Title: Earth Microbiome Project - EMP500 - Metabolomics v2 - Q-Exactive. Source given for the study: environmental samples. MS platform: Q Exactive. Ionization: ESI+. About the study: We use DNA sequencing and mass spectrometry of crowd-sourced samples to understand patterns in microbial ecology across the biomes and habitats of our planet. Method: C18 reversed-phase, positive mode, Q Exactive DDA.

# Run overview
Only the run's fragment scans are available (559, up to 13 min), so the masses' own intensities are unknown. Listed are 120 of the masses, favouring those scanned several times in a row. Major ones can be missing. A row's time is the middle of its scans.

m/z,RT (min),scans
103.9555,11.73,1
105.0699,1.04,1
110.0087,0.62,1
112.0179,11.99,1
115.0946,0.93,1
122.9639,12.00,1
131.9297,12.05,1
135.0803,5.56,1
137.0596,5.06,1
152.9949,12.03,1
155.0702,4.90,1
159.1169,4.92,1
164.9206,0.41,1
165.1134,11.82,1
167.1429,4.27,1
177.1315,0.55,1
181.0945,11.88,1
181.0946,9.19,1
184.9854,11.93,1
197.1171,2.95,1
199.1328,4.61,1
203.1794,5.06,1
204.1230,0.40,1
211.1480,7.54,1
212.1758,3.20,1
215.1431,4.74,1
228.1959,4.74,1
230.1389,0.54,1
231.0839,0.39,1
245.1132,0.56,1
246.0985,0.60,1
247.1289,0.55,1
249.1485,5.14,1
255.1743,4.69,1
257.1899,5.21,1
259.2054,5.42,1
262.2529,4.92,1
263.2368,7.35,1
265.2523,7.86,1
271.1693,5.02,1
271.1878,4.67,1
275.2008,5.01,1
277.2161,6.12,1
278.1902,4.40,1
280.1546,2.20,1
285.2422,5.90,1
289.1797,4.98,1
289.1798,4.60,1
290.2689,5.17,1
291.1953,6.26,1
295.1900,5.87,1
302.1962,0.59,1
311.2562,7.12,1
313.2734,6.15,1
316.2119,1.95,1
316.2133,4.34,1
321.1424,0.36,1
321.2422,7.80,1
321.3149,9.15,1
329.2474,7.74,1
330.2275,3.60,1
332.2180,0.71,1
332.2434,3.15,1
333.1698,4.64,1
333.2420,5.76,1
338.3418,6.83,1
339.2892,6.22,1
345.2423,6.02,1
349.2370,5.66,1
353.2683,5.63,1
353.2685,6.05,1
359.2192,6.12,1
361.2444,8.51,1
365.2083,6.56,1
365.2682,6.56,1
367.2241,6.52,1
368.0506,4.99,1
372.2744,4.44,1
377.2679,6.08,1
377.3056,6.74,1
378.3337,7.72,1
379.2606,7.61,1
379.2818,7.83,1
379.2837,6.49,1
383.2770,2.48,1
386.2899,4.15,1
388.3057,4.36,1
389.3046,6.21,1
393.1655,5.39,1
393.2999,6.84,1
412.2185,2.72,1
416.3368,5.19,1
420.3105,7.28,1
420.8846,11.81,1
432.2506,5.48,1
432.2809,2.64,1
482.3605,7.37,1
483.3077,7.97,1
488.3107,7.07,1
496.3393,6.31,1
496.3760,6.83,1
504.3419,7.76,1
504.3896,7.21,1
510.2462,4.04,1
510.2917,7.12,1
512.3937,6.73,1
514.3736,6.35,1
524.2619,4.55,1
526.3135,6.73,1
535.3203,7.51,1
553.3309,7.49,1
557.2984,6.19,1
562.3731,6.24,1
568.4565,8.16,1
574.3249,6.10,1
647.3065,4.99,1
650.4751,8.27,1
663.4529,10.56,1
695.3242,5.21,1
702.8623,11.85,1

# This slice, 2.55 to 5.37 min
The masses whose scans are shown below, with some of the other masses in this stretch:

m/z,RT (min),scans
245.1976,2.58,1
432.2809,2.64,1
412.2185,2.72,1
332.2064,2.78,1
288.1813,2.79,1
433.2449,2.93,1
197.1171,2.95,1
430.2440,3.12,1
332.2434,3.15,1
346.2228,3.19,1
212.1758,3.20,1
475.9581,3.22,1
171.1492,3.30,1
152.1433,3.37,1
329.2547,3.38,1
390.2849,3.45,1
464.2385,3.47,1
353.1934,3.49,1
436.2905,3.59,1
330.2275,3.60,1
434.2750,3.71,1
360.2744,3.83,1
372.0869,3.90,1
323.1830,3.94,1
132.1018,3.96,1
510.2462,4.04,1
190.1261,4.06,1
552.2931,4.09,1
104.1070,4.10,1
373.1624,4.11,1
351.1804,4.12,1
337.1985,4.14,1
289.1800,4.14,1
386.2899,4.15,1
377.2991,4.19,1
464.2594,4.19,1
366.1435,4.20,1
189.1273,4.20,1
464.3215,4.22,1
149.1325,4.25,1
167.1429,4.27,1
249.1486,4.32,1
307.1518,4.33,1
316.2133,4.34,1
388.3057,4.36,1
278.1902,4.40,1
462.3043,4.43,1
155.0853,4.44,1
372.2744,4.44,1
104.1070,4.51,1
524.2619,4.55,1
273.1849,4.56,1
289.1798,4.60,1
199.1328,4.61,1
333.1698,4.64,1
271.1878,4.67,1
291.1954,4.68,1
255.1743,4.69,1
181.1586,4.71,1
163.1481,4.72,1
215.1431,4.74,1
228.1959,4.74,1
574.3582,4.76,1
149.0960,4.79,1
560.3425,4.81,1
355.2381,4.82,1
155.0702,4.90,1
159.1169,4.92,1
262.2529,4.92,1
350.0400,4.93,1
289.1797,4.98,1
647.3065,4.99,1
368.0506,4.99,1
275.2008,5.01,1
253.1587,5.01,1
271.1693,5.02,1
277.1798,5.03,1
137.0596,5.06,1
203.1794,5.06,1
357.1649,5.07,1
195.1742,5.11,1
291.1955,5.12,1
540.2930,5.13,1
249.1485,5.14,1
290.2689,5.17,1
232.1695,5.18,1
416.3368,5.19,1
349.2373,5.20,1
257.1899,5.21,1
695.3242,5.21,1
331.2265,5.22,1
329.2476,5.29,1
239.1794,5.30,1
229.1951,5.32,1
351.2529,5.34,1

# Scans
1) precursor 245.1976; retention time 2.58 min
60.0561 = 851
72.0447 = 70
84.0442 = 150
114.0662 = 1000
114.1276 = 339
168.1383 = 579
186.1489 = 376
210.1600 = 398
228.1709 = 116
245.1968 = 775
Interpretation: Ion C11H25N4O2+, likely [M+H]+ of C11H24N4O2; structure open.
Assigned peaks:
- 72.0447 = C3H6NO+ (loss of C8H19N3O)
- 84.0442 = C4H6NO+ (loss of C7H19N3O)
- 114.0662 = C4H8N3O+ (loss of C7H17NO)
- 114.1276 = C7H16N+ (loss of C4H9N3O2)
- 168.1383 = C10H18NO+ (loss of CH7N3O)
- 186.1489 = C10H20NO2+ (loss of CH5N3)
- 210.1600 = C11H20N3O+ (loss of H2O + NH3)
- 228.1709 = C11H22N3O2+ (loss of NH3)
- 245.1968 = C11H25N4O2+ (precursor)

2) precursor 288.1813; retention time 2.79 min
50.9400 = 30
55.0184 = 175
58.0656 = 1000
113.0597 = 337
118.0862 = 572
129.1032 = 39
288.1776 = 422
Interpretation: Tentative composition C14H26NO5+.
Assigned peaks:
- 55.0184 = C3H3O+
- 58.0656 = C3H8N+
- 113.0597 = C6H9O2+ (loss of C8H17NO3)
- 118.0862 = C5H12NO2+ (loss of C9H14O3)
- 288.1776 = C14H26NO5+ (precursor)

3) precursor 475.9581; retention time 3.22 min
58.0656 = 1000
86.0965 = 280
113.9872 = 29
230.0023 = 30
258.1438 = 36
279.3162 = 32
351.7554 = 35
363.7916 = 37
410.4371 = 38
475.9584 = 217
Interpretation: By mass alone: 86.0965 C5H12N+, 58.0656 C3H8N+.

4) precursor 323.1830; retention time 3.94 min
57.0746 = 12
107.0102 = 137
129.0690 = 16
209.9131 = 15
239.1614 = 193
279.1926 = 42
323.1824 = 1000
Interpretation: Neutral losses: CO2 to 279.1926. Formula candidates: C16H28NaO5+, score 0.09.

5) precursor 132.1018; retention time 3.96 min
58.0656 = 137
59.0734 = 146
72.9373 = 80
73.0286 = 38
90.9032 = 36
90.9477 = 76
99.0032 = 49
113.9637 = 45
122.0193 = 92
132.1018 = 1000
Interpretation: The ion is C6H14NO2+.

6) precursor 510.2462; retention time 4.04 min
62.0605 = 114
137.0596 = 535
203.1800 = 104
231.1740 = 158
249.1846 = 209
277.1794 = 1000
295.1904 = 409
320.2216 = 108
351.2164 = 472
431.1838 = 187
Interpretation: Tentative composition C27H37NNaO7+. Another ion of the same compound would help confirm this.
Assigned peaks:
- 62.0605 = C2H8NO+
- 137.0596 = C8H9O2+
- 203.1800 = C15H23+
- 231.1740 = C16H23O+
- 249.1846 = C16H25O2+
- 277.1794 = C17H25O3+
- 295.1904 = C17H27O4+
- 320.2216 = C19H30NO3+ (loss of C8H7NaO4)
- 351.2164 = C20H31O5+ (loss of C7H6NNaO2)

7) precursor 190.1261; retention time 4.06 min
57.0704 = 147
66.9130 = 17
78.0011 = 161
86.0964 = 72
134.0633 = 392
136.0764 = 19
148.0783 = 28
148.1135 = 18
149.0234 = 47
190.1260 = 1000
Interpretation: Ion C9H20NOS+, likely [M+H]+ of C9H19NOS; structure open.
Assigned peaks:
- 57.0704 = C4H9+ (loss of C5H11NOS)
- 78.0011 = CH4NOS+ (loss of C8H16)
- 86.0964 = C5H12N+ (loss of C4H8OS)
- 134.0633 = C5H12NOS+ (loss of C4H8)
- 148.0783 = C6H14NOS+ (loss of C3H6)
- 190.1260 = C9H20NOS+ (precursor)

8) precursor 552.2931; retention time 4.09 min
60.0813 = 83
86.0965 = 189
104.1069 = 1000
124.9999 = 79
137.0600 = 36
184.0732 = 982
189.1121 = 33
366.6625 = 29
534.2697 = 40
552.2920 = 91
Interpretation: By mass alone: 104.1069 C5H14NO+, 86.0965 C5H12N+, 60.0813 C3H10N+. Formula candidates: C30H43NNaO7+, score 0.45.

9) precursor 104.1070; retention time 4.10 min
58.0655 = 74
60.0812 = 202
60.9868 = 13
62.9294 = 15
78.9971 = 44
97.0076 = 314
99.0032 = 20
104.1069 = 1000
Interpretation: The ion is C5H14NO+.

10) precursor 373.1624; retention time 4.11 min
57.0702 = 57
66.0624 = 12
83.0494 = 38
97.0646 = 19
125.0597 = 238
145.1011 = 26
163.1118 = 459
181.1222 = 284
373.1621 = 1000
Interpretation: By mass alone: 163.1118 C11H15O+, 145.1011 C11H13+, 125.0597 C7H9O2+, 83.0494 C5H7O+, 57.0702 C4H9+. Formula candidates: C14H30O9P+, score 0.19; C19H26NaO6+, score 0.08.

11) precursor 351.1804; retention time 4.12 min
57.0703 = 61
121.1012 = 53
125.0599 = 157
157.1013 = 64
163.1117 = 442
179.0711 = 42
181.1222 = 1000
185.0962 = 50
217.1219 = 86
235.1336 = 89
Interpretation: Tentative composition C19H27O6+.
Structure candidates for C19H26O6 [M+H]+, most likely first:
- CC(=CC=C(O)C(=O)O)C(=O)CCC1C(=O)CCC2(C)C(O)CCC12 24%
- something else 76%
Assigned peaks:
- 57.0703 = C4H9+
- 121.1012 = C9H13+
- 125.0599 = C7H9O2+
- 157.1013 = C12H13+ (loss of C7H14O6)
- 163.1117 = C11H15O+ (loss of C8H12O5)
- 179.0711 = C10H11O3+ (loss of C9H16O3)
- 181.1222 = C11H17O2+ (loss of C8H10O4)
- 185.0962 = C13H13O+ (loss of C6H14O5)
- 217.1219 = C14H17O2+ (loss of C5H10O4)
- 235.1336 = C14H19O3+ (loss of C5H8O3)

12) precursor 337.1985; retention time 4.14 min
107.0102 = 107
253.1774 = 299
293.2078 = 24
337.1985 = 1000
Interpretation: Tentative composition C17H30NaO5+. A better scan would help confirm this.
Assigned peaks:
- 107.0102 = C4H4NaO2+
- 253.1774 = C13H26NaO3+ (loss of C4H4O2)
- 293.2078 = C16H30NaO3+ (loss of CO2)
- 337.1985 = C17H30NaO5+ (precursor)

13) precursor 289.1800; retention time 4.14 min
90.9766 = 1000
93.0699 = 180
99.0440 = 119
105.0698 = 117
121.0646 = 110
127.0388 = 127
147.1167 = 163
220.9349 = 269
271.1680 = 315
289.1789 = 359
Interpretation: Tentative composition C18H25O3+.

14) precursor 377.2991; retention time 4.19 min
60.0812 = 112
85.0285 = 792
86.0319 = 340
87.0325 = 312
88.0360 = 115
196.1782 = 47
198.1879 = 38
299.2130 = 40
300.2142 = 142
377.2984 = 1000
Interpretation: By mass alone: 85.0285 C4H5O2+, 60.0812 C3H10N+.

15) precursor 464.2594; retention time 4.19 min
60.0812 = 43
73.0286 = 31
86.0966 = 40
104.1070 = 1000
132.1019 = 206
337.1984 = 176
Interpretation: By mass alone: 132.1019 C6H14NO2+, 104.1070 C5H14NO+.

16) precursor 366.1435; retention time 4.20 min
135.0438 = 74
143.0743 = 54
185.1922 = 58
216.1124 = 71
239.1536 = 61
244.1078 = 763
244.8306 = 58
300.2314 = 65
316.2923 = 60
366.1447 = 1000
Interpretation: [M+H]+ of C20H19N3O4; best candidate, uncertain: Leucettamine A, Cn1c(Cc2ccc3c(c2)OCO3)c(Cc2ccc3c(c2)OCO3)[nH]c1=N.
Structure candidates for C20H19N3O4 [M+H]+, most likely first:
- Leucettamine A, Cn1c(Cc2ccc3c(c2)OCO3)c(Cc2ccc3c(c2)OCO3)[nH]c1=N 63%
- something else 37%
Assigned peaks:
- 135.0438 = C8H7O2+
- 216.1124 = C12H14N3O+ (loss of C8H6O3)
- 244.1078 = C13H14N3O2+ (loss of C7H6O2)
- 366.1447 = C20H20N3O4+ (precursor)

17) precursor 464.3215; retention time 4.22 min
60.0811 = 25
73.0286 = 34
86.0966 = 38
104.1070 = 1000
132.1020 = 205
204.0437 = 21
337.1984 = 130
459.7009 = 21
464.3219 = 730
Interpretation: By mass alone: 132.1020 C6H14NO2+, 104.1070 C5H14NO+. Formula candidates: C23H46NO8+, score 0.73.

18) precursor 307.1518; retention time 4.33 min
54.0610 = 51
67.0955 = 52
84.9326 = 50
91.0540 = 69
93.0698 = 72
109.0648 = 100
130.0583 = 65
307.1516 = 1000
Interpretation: Ion C15H24NaO5+, likely [M+Na]+ of C15H24O5; structure open. A better scan would help confirm this.
Assigned peaks:
- 91.0540 = C7H7+
- 93.0698 = C7H9+
- 109.0648 = C7H9O+ (loss of C8H15NaO4)
- 307.1516 = C15H24NaO5+ (precursor)

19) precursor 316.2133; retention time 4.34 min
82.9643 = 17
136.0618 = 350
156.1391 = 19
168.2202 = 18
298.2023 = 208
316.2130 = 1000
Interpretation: Neutral losses: H2O to 298.2023. Formula candidates: C17H26N5O+, score 0.78. The first would be C17H25N5O as [M+H]+. Under C17H26N5O+: assigned product ions: 298.2023 C17H24N5+, 156.1391 C9H18NO+, 136.0618 C5H6N5+.

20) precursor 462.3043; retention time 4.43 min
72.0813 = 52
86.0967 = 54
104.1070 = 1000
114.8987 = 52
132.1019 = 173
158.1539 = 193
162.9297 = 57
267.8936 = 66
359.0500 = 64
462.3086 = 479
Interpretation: By mass alone: 158.1539 C9H20NO+, 132.1019 C6H14NO2+, 104.1070 C5H14NO+, 86.0967 C5H12N+. Formula candidates: C27H44NO3S+, score 0.11.

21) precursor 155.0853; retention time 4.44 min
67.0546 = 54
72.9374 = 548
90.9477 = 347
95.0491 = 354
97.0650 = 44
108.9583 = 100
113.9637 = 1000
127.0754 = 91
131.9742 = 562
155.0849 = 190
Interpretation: Tentative composition C12H11+. May be an in-source fragment. Much of the strong signal is not assigned to this ion.

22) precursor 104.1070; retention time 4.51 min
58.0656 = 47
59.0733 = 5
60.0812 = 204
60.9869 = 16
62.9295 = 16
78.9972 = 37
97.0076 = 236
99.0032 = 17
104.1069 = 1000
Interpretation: The ion is C5H14NO+.

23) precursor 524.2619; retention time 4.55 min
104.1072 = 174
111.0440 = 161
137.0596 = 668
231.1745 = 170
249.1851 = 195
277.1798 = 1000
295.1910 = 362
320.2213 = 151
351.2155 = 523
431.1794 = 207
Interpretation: By mass alone: 111.0440 C6H7O2+, 104.1072 C5H14NO+.

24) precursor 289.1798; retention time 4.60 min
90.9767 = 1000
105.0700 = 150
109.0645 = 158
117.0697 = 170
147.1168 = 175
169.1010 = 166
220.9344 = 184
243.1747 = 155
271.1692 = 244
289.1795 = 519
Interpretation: The ion is C18H25O3+.
Structure candidates for C18H26O4 [M+H-H2O]+, most likely first:
- CCC=CCC1C(=O)C=CC1C=CC(O)CCCCC(=O)O 20%
- CCC=CCC(O)C=CC1C=CC(=O)C1CCCCC(=O)O 13%
- CCC=CCC1C=CC(=O)C1C=CC(O)CCCCC(=O)O 7%
- CCC1C(=O)C=CC1C=CC(O)CC=CCCCCC(=O)O 5%
- something else 55%
Assigned peaks:
- 105.0700 = C8H9+ (loss of C10H16O3)
- 109.0645 = C7H9O+ (loss of C11H16O2)
- 117.0697 = C9H9+ (loss of C9H16O3)
- 147.1168 = C11H15+ (loss of C7H10O3)
- 169.1010 = C13H13+ (loss of C5H12O3)
- 243.1747 = C17H23O+ (loss of CH2O2)
- 271.1692 = C18H23O2+ (loss of H2O)
- 289.1795 = C18H25O3+ (precursor)

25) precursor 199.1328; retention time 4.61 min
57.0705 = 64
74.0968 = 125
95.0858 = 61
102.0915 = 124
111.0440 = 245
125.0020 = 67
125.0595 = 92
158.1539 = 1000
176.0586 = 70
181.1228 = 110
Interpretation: Ion C11H19O3+, likely [M+H]+ of C11H18O3; structure open. Much of the strong signal is not assigned to this ion.

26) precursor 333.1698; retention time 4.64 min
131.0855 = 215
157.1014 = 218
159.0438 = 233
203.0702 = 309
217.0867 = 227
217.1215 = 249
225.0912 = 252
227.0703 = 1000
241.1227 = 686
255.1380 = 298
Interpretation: The ion is C19H25O5+.
Assigned peaks:
- 131.0855 = C10H11+
- 157.1014 = C12H13+ (loss of C7H12O5)
- 159.0438 = C10H7O2+ (loss of C9H18O3)
- 203.0702 = C12H11O3+ (loss of C7H14O2)
- 217.0867 = C13H13O3+ (loss of C6H12O2)
- 217.1215 = C14H17O2+ (loss of C5H8O3)
- 241.1227 = C16H17O2+ (loss of C3H8O3)
- 255.1380 = C17H19O2+ (loss of C2H6O3)

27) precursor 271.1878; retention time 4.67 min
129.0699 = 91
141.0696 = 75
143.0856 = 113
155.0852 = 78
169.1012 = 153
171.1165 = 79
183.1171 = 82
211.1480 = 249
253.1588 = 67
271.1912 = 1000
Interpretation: Unknown.

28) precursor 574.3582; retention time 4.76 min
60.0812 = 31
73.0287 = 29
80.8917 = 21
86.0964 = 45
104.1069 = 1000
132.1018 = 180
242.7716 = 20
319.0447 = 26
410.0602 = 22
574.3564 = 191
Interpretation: Formula candidates: C29H52NO10+, score 0.79. Under C29H52NO10+: peaks explained: 132.1018 C6H14NO2+, 104.1069 C5H14NO+, 86.0964 C5H12N+.

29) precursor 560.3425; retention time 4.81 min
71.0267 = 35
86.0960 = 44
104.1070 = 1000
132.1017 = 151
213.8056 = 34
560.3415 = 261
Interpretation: By mass alone: 132.1017 C6H14NO2+, 104.1070 C5H14NO+. Formula candidates: C28H50NO10+, score 0.67.

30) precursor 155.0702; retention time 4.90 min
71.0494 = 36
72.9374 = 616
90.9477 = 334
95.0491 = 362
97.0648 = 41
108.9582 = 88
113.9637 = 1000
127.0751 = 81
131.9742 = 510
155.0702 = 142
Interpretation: The ion is C8H11O3+. Much of the strong signal is not assigned to this ion.

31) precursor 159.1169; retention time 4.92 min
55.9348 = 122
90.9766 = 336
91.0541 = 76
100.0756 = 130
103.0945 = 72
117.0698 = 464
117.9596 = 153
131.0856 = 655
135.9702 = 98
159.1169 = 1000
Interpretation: The ion is C12H15+. A better scan would help confirm this.
Assigned peaks:
- 91.0541 = C7H7+ (loss of C5H8)
- 117.0698 = C9H9+ (loss of C3H6)
- 131.0856 = C10H11+ (loss of C2H4)
- 159.1169 = C12H15+ (precursor)

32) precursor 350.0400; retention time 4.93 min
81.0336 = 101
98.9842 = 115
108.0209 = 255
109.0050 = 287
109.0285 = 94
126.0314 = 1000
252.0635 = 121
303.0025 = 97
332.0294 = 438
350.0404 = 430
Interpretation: Neutral losses: H2O to 332.0294, H3PO4 to 252.0635. By mass alone: 109.0285 C6H5O2+, 81.0336 C5H5O+. Formula candidates: C14H14ClNNaO6+, score 0.50.

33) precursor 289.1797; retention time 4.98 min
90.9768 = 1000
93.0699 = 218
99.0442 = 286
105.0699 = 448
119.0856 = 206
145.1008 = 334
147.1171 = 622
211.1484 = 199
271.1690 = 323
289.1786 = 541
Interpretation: The ion is C18H25O3+.
Assigned peaks:
- 93.0699 = C7H9+ (loss of C11H16O3)
- 99.0442 = C5H7O2+ (loss of C13H18O)
- 105.0699 = C8H9+ (loss of C10H16O3)
- 119.0856 = C9H11+ (loss of C9H14O3)
- 145.1008 = C11H13+ (loss of C7H12O3)
- 147.1171 = C11H15+ (loss of C7H10O3)
- 211.1484 = C16H19+ (loss of C2H6O3)
- 271.1690 = C18H23O2+ (loss of H2O)
- 289.1786 = C18H25O3+ (precursor)

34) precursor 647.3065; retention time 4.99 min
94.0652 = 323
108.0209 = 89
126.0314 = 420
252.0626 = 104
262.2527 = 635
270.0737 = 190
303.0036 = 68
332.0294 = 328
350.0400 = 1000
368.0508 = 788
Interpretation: By mass alone: 94.0652 C6H8N+.

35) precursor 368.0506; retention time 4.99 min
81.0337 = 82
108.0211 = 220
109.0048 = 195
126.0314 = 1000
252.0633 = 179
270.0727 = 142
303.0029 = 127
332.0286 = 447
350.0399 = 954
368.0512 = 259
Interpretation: Neutral losses: H2O to 350.0399, 2 H2O to 332.0286, H3PO4 to 270.0727. Formula candidates: C10H20KNO9P+, score 0.89. The first would be C10H20NO9P as [M+K]+. Under C10H20KNO9P+: assigned ions: 350.0399 C10H18KNO8P+, 332.0286 C10H16KNO7P+, 303.0029 C9H13KO7P+, 252.0633 C8H15NO6P+, 81.0337 C5H5O+.

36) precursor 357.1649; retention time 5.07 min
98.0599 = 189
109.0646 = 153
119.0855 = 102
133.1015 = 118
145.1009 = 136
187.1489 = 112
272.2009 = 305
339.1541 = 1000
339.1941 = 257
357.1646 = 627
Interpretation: Neutral losses: H2O to 339.1541. By mass alone: 145.1009 C11H13+, 133.1015 C10H13+, 119.0855 C9H11+, 109.0646 C7H9O+, 98.0599 C5H8NO+.

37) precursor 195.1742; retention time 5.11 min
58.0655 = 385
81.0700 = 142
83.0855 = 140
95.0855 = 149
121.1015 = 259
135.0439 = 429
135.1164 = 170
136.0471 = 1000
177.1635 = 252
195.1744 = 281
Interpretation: The ion is C13H23O+.

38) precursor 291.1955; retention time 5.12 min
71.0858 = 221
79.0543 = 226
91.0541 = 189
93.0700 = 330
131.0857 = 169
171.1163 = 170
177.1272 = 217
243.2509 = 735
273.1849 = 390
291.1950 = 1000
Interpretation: The ion is C18H27O3+.
Assigned peaks:
- 71.0858 = C5H11+
- 79.0543 = C6H7+
- 91.0541 = C7H7+
- 93.0700 = C7H9+ (loss of C11H18O3)
- 131.0857 = C10H11+ (loss of C8H16O3)
- 171.1163 = C13H15+ (loss of C5H12O3)
- 177.1272 = C12H17O+ (loss of C6H10O2)
- 273.1849 = C18H25O2+ (loss of H2O)
- 291.1950 = C18H27O3+ (precursor)

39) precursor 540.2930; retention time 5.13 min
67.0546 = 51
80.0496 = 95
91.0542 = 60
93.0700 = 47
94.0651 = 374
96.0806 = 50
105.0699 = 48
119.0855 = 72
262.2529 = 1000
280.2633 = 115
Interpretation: Tentative composition C24H47NO10P+.
Assigned peaks:
- 67.0546 = C5H7+
- 80.0496 = C5H6N+
- 91.0542 = C7H7+
- 93.0700 = C7H9+
- 94.0651 = C6H8N+
- 96.0806 = C6H10N+
- 105.0699 = C8H9+
- 119.0855 = C9H11+
- 262.2529 = C18H32N+
- 280.2633 = C18H34NO+

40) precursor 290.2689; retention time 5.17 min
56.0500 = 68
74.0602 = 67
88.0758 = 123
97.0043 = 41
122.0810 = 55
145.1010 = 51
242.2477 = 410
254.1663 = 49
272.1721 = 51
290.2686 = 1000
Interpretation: [M+H]+ of C16H35NO3; a weak lead is N,N-bis(2-hydroxyethyl)dodecan-1-amine oxide, CCCCCCCCCCCC[N+]([O-])(CCO)CCO or something close to it. Likely class: Organonitrogen compounds.
Assigned peaks:
- 56.0500 = C3H6N+
- 74.0602 = C3H8NO+
- 88.0758 = C4H10NO+
- 122.0810 = C4H12NO3+ (loss of C12H24)
- 242.2477 = C15H32NO+ (loss of CH4O2)
- 290.2686 = C16H36NO3+ (precursor)

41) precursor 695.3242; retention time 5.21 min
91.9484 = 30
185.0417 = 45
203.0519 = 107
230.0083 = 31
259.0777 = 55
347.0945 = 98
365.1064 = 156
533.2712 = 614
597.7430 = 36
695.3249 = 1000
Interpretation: Tentative composition C33H52NaO14+.
Assigned peaks:
- 185.0417 = C6H10NaO5+
- 203.0519 = C6H12NaO6+
- 347.0945 = C12H20NaO10+
- 365.1064 = C12H22NaO11+
- 533.2712 = C27H42NaO9+ (loss of C6H10O5)
- 695.3249 = C33H52NaO14+ (precursor)

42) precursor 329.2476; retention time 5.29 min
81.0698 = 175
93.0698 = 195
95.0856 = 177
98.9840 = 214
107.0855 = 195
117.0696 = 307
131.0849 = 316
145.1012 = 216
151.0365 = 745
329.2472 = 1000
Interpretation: Tentative composition C22H33O2+.
Assigned peaks:
- 81.0698 = C6H9+
- 93.0698 = C7H9+
- 95.0856 = C7H11+
- 107.0855 = C8H11+
- 117.0696 = C9H9+
- 131.0849 = C10H11+ (loss of C12H22O2)
- 145.1012 = C11H13+ (loss of C11H20O2)
- 329.2472 = C22H33O2+ (precursor)

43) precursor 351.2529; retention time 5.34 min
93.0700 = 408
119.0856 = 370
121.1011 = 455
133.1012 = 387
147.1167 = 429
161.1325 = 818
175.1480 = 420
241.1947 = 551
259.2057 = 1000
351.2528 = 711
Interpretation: Probably MG 18:4, C21H34O4, as [M+H]+.
Assigned peaks:
- 93.0700 = C7H9+
- 119.0856 = C9H11+
- 121.1011 = C9H13+
- 133.1012 = C10H13+
- 147.1167 = C11H15+
- 161.1325 = C12H17+ (loss of C9H18O4)
- 175.1480 = C13H19+ (loss of C8H16O4)
- 241.1947 = C18H25+
- 259.2057 = C18H27O+ (loss of C3H8O3)
- 351.2528 = C21H35O4+ (precursor)

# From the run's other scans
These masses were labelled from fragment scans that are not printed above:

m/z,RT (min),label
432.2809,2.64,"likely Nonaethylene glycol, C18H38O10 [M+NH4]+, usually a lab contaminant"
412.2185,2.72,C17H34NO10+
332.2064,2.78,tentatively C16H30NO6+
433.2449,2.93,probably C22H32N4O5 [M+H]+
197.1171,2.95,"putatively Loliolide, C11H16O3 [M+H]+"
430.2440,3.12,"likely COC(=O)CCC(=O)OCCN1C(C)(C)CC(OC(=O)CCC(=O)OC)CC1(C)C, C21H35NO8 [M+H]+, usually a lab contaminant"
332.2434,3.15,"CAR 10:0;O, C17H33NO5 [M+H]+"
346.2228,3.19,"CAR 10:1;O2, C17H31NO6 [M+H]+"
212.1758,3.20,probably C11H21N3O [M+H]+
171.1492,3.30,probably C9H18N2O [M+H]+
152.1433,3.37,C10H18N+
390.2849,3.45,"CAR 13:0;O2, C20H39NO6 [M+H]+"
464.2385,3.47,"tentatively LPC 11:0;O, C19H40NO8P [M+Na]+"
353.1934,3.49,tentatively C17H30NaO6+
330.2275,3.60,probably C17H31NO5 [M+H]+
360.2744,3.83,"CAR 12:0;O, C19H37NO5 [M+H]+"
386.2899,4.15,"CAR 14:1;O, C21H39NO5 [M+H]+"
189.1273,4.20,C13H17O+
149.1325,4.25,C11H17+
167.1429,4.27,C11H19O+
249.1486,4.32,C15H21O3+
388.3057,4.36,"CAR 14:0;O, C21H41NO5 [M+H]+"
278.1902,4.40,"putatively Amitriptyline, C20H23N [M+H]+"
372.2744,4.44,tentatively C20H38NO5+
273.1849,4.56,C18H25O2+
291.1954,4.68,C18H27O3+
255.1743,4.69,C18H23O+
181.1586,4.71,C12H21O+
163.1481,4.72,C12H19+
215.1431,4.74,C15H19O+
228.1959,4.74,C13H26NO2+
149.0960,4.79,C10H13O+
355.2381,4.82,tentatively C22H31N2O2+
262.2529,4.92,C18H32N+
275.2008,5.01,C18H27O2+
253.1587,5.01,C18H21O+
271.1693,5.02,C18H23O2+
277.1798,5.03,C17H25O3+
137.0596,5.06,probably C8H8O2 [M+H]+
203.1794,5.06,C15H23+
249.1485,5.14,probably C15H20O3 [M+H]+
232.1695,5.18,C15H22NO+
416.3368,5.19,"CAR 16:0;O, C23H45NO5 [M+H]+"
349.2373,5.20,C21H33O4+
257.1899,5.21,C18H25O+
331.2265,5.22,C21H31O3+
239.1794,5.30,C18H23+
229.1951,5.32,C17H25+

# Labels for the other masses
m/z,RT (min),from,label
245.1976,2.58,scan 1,probably C11H24N4O2 [M+H]+
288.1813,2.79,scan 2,tentatively C14H26NO5+
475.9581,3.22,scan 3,unknown
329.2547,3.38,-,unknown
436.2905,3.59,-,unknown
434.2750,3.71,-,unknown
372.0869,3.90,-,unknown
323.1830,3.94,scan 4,unknown
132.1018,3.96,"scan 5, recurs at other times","probably C6H14NO2+ (perhaps background, or a peak's tail)"
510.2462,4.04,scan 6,tentatively C27H37NNaO7+
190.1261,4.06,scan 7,probably C9H19NOS [M+H]+
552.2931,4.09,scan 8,unknown
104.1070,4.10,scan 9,probably C5H14NO+
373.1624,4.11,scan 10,unknown
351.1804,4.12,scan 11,tentatively C19H27O6+
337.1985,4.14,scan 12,tentatively C17H30NaO5+
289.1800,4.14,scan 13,tentatively C18H25O3+
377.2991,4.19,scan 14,unknown
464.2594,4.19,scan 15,unknown
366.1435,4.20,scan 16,"tentatively Leucettamine A, C20H19N3O4 [M+H]+"
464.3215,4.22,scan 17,unknown
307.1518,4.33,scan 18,probably C15H24O5 [M+Na]+
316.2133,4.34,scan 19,unknown
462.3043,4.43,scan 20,unknown
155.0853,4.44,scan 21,tentatively C12H11+ (the spectrum may be mixed)
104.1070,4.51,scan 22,probably C5H14NO+
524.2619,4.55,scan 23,unknown
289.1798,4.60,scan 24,C18H25O3+
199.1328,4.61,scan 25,probably C11H18O3 [M+H]+ (the spectrum may be mixed)
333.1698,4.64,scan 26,C19H25O5+
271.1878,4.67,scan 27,unknown
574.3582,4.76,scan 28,unknown
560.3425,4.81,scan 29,unknown
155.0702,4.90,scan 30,probably C8H11O3+ (the spectrum may be mixed)
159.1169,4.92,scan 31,probably C12H15+
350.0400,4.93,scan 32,unknown
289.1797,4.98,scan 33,C18H25O3+
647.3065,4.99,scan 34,unknown
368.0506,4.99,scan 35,unknown
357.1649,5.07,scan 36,unknown
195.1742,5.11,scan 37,probably C13H23O+
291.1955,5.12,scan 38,C18H27O3+
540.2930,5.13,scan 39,tentatively C24H47NO10P+
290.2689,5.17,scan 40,"tentatively N,N-bis(2-hydroxyethyl)dodecan-1-amine oxide or an isomer, C16H35NO3 [M+H]+, usually a lab contaminant"
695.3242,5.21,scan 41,tentatively C33H52NaO14+
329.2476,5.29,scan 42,tentatively C22H33O2+
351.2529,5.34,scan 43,"likely MG 18:4, C21H34O4 [M+H]+"